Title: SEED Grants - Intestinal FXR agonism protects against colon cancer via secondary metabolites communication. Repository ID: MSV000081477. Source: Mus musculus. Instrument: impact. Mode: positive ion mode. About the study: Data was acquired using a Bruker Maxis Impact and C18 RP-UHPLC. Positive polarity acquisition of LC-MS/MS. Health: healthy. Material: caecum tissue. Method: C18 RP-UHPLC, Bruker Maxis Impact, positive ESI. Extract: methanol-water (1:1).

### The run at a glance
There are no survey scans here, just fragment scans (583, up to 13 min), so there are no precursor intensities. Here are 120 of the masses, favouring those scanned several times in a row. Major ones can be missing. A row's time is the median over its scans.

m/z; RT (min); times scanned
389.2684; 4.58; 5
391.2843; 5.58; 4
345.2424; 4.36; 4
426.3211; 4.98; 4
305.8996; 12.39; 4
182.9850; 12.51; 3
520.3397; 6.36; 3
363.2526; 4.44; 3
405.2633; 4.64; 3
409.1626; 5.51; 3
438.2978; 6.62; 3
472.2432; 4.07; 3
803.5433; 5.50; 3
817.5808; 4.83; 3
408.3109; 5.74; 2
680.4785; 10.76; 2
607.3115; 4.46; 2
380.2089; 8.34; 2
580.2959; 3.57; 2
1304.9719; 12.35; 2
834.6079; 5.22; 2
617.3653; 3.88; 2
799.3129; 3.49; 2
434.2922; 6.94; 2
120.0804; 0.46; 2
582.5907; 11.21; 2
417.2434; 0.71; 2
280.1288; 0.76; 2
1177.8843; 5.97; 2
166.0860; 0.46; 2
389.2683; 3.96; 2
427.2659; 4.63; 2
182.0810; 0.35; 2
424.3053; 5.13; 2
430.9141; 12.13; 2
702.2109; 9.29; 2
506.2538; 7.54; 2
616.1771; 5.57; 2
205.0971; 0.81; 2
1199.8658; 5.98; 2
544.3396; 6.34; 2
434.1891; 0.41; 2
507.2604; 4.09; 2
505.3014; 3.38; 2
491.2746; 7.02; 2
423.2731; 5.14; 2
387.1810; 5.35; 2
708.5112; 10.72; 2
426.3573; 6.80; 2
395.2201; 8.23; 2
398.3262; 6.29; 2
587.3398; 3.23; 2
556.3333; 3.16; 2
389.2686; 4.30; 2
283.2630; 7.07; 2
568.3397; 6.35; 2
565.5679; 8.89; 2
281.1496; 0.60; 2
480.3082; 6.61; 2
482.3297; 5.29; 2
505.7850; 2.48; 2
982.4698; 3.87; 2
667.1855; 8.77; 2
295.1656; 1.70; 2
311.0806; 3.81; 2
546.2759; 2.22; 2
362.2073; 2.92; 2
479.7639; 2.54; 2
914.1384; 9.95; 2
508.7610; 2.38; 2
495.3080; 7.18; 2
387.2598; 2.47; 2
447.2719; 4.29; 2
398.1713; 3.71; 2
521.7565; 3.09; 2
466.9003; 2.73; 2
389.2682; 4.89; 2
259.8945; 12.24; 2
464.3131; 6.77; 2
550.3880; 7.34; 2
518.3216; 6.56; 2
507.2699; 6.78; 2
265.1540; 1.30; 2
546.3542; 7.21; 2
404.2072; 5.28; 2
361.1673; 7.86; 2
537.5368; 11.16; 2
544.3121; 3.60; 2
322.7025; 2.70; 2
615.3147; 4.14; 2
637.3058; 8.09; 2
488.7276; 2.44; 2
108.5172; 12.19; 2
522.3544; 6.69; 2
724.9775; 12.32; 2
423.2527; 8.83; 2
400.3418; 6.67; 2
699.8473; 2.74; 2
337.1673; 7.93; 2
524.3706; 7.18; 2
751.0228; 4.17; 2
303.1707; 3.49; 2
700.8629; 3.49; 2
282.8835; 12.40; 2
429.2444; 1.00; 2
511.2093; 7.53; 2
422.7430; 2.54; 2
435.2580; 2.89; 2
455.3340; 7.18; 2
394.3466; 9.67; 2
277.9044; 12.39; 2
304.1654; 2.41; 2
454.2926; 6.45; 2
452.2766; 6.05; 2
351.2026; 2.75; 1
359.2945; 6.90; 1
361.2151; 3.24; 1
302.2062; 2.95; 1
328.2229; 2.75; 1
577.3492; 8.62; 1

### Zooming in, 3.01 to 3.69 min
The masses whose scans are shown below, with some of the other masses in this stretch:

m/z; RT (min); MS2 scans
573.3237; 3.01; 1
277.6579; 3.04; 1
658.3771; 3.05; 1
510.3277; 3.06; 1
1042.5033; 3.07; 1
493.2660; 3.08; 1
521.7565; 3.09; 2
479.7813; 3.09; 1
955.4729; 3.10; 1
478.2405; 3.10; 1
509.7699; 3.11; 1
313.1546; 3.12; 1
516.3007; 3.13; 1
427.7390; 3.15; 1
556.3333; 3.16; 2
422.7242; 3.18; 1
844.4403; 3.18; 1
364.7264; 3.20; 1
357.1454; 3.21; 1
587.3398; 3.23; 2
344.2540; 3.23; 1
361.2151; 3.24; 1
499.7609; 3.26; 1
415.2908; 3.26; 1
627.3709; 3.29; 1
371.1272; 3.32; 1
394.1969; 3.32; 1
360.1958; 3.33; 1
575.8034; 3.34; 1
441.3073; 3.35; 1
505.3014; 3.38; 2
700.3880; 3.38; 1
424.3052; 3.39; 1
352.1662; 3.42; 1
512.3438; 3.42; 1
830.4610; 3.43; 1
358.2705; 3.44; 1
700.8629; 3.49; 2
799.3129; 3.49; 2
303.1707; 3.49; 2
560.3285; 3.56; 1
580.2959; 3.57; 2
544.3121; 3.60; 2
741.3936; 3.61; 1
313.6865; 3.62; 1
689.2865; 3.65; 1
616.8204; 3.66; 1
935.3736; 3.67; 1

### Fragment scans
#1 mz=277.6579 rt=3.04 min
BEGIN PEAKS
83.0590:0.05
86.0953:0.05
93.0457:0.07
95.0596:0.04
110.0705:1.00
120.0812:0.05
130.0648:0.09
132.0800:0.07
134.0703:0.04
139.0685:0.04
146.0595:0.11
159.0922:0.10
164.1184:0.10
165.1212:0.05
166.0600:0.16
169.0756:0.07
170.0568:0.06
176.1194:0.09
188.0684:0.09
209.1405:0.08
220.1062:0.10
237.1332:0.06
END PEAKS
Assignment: No annotation.

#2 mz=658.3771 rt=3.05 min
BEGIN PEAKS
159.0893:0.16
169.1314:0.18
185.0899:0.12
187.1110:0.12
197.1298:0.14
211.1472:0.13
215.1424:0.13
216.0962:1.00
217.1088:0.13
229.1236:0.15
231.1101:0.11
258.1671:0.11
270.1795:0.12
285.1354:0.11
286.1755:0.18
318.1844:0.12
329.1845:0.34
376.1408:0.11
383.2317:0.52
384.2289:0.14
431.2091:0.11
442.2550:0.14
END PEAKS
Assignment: Likely formula C29H51N7O10 ([M+H]+, ion C29H52N7O10+). This scan alone may not settle the call.

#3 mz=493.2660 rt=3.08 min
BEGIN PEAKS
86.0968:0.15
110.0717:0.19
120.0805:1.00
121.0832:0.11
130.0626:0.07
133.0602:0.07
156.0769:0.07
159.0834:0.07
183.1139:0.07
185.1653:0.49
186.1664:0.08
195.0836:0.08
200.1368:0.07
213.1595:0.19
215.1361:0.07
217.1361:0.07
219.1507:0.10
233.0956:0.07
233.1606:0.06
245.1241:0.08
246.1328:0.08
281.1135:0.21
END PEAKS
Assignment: Tentative composition C24H37N4O7+.

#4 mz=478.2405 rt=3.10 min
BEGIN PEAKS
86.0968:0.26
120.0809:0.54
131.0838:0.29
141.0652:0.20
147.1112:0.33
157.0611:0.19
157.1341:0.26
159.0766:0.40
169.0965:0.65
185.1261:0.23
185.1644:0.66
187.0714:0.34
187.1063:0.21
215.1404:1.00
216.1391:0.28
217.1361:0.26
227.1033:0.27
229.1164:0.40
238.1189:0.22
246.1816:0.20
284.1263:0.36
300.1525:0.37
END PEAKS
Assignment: Low-mass fragments fit 159.0766 C6H11N2O3+, 157.0611 C6H9N2O3+, 141.0652 C6H9N2O2+, 120.0809 C8H10N+, 86.0968 C5H12N+.

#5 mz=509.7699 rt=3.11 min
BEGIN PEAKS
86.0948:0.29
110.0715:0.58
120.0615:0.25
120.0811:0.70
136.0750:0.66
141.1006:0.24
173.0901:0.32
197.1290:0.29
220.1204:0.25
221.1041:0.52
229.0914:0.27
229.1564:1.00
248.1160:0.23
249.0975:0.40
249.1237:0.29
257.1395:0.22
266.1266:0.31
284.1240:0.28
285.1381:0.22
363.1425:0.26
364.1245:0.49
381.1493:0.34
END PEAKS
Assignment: Low-mass fragments fit 120.0811 C8H10N+, 110.0715 C5H8N3+.

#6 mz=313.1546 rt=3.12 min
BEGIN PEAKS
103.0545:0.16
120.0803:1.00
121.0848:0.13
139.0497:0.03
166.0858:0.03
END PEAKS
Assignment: [M+H]+ of C18H20N2O3: Phe-Phe, NC(Cc1ccccc1)C(=O)NC(Cc1ccccc1)C(=O)O, or an isomer much like it.

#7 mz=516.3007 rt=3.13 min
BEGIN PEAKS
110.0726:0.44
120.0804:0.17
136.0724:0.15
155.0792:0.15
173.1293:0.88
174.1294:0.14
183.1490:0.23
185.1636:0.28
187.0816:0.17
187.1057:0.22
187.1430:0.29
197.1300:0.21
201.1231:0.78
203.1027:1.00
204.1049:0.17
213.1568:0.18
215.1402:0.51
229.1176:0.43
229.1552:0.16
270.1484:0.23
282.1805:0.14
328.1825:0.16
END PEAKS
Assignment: Low-mass fragments fit 120.0804 C8H10N+.

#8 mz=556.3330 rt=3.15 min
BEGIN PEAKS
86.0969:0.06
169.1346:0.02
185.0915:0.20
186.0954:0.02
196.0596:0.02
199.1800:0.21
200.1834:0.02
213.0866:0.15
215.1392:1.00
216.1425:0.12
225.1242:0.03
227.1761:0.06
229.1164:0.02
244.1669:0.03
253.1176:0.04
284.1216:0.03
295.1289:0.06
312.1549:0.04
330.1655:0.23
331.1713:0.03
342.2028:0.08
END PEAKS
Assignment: Assigned product ions: 330.1655 C14H24N3O6+, 295.1289 C14H19N2O5+, 215.1392 C10H19N2O3+, 213.0866 C9H13N2O4+, 199.1800 C11H23N2O+, 185.0915 C8H13N2O3+. Likely formula C26H45N5O8 ([M+H]+, ion C26H46N5O8+). Class: Polypeptides.
Chance of each structure for C26H45N5O8 [M+H]+:
CCC(C)C(N)C(=O)NC(C(=O)NC(CC(=O)O)C(=O)N1CCCC1C(=O)NC(C(=O)O)C(C)C)C(C)CC (in silico), p=0.07
CCC(C)C(NC(=O)C(N)CC(C)C)C(=O)NC(CC(=O)O)C(=O)N1CCCC1C(=O)NC(C(=O)O)C(C)C (in silico), p=0.04
CC(C)CC(N)C(=O)NC(CC(C)C)C(=O)NC(CC(=O)O)C(=O)N1CCCC1C(=O)NC(C(=O)O)C(C)C (in silico), p=0.03
none of these, p=0.86

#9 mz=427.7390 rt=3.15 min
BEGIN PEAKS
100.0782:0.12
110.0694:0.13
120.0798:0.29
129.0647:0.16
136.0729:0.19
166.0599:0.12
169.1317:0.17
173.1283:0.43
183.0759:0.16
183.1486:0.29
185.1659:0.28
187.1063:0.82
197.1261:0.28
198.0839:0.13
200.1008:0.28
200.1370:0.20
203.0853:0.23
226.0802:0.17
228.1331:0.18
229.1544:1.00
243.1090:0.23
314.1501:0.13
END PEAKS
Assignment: Low-mass fragments fit 173.1283 C8H17N2O2+.

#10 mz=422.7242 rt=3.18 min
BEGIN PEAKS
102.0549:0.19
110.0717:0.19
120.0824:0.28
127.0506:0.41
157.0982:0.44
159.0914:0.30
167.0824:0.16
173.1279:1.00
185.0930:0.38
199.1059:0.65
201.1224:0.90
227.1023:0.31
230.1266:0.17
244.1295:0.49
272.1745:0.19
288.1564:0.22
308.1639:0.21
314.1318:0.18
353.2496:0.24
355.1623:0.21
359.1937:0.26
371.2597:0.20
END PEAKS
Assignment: Low-mass fragments fit 173.1279 C8H17N2O2+, 159.0914 C10H11N2+, 102.0549 C4H8NO2+.

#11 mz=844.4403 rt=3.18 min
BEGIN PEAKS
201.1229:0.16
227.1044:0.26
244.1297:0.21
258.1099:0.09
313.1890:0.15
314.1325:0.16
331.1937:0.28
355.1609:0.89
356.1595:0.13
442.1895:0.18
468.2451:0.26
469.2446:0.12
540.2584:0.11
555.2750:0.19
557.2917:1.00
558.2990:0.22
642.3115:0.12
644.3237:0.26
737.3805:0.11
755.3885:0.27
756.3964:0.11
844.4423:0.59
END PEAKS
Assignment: Peaks explained: 644.3237 C27H46N7O11+, 331.1937 C9H27N6O7+, 227.1044 C11H11N6+. Tentative composition C36H62N9O14+.

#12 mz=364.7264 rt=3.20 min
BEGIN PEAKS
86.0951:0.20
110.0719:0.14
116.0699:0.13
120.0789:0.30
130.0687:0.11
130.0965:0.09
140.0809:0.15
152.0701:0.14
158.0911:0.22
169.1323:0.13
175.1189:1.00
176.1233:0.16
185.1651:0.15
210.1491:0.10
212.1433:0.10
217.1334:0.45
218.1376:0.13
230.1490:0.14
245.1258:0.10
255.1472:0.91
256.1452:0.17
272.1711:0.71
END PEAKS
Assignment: Low-mass fragments fit 152.0701 C8H10NO2+, 116.0699 C5H10NO2+.

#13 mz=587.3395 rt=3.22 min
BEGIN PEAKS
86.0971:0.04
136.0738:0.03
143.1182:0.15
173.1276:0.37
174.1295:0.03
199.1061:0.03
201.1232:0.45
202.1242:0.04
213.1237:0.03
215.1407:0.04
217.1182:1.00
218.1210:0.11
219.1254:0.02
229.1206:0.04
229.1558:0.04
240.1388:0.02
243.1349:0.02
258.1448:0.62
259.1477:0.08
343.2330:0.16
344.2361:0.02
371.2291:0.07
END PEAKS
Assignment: Fragment formulas: 258.1448 C11H20N3O4+, 217.1182 C9H17N2O4+, 201.1232 C9H17N2O3+. Likely formula C26H46N6O9 ([M+H]+, ion C26H47N6O9+).

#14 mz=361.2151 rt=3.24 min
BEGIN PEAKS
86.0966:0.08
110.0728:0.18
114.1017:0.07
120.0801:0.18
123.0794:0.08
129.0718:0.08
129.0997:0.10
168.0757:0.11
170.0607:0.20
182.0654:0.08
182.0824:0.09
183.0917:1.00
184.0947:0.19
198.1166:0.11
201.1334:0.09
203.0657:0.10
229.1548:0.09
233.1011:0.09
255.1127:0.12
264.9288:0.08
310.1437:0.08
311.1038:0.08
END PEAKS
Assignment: Low-mass fragments fit 120.0801 C8H10N+, 86.0966 C5H12N+.

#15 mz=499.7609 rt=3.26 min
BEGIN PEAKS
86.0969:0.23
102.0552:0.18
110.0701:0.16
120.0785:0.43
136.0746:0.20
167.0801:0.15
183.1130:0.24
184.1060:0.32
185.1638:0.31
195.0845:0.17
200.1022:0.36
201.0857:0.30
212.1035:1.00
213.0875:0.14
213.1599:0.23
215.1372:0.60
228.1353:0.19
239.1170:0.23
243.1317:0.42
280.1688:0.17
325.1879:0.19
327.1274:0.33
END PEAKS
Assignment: Low-mass fragments fit 102.0552 C4H8NO2+, 86.0969 C5H12N+.

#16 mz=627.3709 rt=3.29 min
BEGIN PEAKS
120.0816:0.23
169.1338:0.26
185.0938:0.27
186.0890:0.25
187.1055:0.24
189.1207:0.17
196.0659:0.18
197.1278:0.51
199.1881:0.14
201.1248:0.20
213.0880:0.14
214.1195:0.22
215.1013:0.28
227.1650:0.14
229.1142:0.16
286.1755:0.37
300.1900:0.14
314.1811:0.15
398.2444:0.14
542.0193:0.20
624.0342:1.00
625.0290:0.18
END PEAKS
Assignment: Low-mass fragments fit 169.1338 C9H17N2O+.

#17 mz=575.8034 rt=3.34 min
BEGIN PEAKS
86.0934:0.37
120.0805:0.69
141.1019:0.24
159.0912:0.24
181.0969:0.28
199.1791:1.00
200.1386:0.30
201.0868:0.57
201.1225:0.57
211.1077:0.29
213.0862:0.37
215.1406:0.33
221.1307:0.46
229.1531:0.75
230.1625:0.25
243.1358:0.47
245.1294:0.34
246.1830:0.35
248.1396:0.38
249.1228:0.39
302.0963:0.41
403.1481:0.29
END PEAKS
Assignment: Low-mass fragments fit 159.0912 C10H11N2+, 141.1019 C7H13N2O+, 120.0805 C8H10N+.

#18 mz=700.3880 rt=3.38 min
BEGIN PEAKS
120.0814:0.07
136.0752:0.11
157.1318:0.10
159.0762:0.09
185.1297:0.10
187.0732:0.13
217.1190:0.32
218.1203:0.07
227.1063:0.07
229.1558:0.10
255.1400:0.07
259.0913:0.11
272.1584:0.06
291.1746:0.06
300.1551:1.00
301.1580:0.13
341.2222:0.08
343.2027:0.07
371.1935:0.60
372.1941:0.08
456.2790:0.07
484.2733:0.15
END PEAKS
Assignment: Low-mass fragments fit 159.0762 C6H11N2O3+, 136.0752 C8H10NO+.

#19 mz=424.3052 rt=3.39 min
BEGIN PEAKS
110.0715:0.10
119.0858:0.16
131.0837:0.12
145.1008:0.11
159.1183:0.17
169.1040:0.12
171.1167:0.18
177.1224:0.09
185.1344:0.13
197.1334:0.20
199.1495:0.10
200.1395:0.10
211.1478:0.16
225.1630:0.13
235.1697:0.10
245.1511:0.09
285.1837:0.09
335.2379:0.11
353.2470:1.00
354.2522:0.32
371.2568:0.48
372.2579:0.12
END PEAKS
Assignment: Fragments: 371.2568 C24H35O3+, 353.2470 C24H33O2+, 225.1630 C17H21+, 211.1478 C16H19+, 171.1167 C13H15+, 119.0858 C9H11+. Likely formula C24H38O5 ([M+NH4]+, ion C24H42NO5+).
Chance of each structure for C24H38O5 [M+NH4]+:
3-alpha-7-beta-12-keto, CC(CCC(=O)O)C1CCC2C3C(O)CC4CC(O)CCC4(C)C3CC(=O)C12C, p=0.28
7-Ketodeoxycholic acid, CC(CCC(=O)O)C1CCC2C3C(=O)CC4CC(O)CCC4(C)C3CC(O)C12C, p=0.13
3beta,7alpha,12alpha-Trihydroxychol-5-en-24-oic Acid, CC(CCC(=O)O)C1CCC2C3C(O)C=C4CC(O)CCC4(C)C3CC(O)C12C, p=0.06
CC(CCC(=O)O)C1CCC2C3C(O)CC4CC(O)C=CC4(C)C3CC(O)C12C, p=0.04
CC(CCC(=O)O)C1CCC2C3CCC4CC(O)CC(=O)C4(C)C3CC(O)C12C, p=0.04
none of these, p=0.45

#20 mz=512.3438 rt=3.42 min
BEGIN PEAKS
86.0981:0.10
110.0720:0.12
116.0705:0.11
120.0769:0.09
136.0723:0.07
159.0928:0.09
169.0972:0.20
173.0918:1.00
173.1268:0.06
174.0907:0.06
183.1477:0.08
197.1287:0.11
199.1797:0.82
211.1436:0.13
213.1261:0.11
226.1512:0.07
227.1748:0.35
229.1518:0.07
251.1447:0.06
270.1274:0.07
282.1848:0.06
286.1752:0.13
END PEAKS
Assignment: Low-mass fragments fit 173.0918 C7H13N2O3+, 169.0972 C8H13N2O2+, 116.0705 C5H10NO2+.

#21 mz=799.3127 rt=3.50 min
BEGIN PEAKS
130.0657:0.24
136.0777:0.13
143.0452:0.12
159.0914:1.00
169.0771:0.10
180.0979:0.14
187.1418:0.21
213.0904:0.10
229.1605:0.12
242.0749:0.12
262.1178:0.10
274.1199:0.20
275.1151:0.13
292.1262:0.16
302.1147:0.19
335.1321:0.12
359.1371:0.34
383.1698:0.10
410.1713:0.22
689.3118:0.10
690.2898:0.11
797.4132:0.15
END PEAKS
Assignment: Low-mass fragments fit 159.0914 C10H11N2+, 143.0452 C5H7N2O3+.

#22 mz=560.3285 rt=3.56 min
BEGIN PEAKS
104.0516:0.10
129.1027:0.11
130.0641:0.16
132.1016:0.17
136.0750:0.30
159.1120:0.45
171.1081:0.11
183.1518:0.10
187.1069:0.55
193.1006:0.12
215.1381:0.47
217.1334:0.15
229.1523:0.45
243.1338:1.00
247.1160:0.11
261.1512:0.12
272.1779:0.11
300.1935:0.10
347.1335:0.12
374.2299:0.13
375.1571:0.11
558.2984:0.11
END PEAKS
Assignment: Tentative composition C25H46N5O9+.
Chance of each structure for C25H45N5O9 [M+H]+:
CCC(C)C(NC(=O)C(NC(=O)C(CC(C)C)NC(=O)C(N)CCC(=O)O)C(C)C)C(=O)NC(CO)C(=O)O, p=0.15
none of these, p=0.85

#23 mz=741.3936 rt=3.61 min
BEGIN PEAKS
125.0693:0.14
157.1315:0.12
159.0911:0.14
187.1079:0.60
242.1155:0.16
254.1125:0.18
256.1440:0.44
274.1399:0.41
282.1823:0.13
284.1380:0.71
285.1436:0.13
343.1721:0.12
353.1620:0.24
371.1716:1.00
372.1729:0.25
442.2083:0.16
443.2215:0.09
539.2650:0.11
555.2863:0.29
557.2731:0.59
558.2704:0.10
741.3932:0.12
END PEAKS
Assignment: Peaks explained: 284.1380 C16H18N3O2+, 256.1440 C15H18N3O+, 187.1079 C8H15N2O3+. Likely formula C36H52N8O9 ([M+H]+, ion C36H53N8O9+). Class: Polypeptides.
Chance of each structure for C36H52N8O9 [M+H]+:
CCC(C)C(NC(=O)C(C)N)C(=O)N1CCCC1C(=O)NC(Cc1c[nH]c2ccccc12)C(=O)NC(CO)C(=O)N1CCCC1C(=O)NC(C)C(=O)O (in silico), p=0.12
none of these, p=0.88

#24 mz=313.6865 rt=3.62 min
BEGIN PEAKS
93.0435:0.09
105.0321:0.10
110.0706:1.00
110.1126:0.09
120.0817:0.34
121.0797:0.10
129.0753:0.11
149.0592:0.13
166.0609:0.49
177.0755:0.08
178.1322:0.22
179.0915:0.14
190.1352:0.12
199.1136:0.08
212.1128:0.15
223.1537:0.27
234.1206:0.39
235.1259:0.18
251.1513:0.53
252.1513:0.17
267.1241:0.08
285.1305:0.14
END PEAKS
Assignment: Low-mass fragments fit 110.0706 C5H8N3+.

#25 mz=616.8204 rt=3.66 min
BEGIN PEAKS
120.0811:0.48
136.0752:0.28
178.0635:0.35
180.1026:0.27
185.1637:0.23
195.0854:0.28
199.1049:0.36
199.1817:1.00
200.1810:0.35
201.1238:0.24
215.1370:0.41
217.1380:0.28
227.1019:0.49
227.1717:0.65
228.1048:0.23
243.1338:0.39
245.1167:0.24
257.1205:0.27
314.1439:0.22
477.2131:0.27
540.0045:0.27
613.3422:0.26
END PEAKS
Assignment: Low-mass fragments fit 136.0752 C8H10NO+, 120.0811 C8H10N+.

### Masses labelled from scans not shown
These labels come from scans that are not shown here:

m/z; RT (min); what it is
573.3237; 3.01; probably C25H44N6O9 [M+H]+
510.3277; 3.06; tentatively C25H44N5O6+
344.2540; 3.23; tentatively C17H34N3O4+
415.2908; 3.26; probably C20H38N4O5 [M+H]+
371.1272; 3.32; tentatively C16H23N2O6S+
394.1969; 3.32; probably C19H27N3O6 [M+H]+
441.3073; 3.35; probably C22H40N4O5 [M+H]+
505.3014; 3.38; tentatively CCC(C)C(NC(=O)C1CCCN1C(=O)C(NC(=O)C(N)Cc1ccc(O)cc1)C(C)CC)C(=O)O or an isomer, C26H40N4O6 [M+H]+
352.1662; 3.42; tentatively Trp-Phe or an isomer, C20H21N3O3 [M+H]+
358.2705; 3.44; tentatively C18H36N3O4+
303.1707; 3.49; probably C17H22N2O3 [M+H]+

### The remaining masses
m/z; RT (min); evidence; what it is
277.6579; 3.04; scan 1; not assigned
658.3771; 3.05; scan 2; probably C29H51N7O10 [M+H]+
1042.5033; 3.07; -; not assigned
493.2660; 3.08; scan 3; tentatively C24H37N4O7+
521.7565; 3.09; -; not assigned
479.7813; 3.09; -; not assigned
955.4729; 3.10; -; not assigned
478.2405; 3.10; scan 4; not assigned
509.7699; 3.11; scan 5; not assigned
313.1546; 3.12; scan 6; Phe-Phe or an isomer, C18H20N2O3 [M+H]+
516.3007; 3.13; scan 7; not assigned
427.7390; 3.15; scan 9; not assigned
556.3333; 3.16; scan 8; probably C26H45N5O8 [M+H]+
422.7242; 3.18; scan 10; not assigned
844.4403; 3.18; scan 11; tentatively C36H62N9O14+
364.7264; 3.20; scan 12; not assigned
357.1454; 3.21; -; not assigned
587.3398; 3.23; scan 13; probably C26H46N6O9 [M+H]+
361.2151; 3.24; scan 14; not assigned
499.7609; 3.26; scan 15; not assigned
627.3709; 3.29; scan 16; not assigned
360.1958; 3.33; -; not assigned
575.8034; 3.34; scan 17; not assigned
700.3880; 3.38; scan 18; not assigned
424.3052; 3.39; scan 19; probably C24H38O5 [M+NH4]+
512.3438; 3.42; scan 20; not assigned
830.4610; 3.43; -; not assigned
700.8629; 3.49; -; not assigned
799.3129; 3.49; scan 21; not assigned
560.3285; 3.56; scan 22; tentatively C25H46N5O9+
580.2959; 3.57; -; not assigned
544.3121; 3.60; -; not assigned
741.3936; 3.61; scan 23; probably C36H52N8O9 [M+H]+
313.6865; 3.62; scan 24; not assigned
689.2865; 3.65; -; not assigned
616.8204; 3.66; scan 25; not assigned
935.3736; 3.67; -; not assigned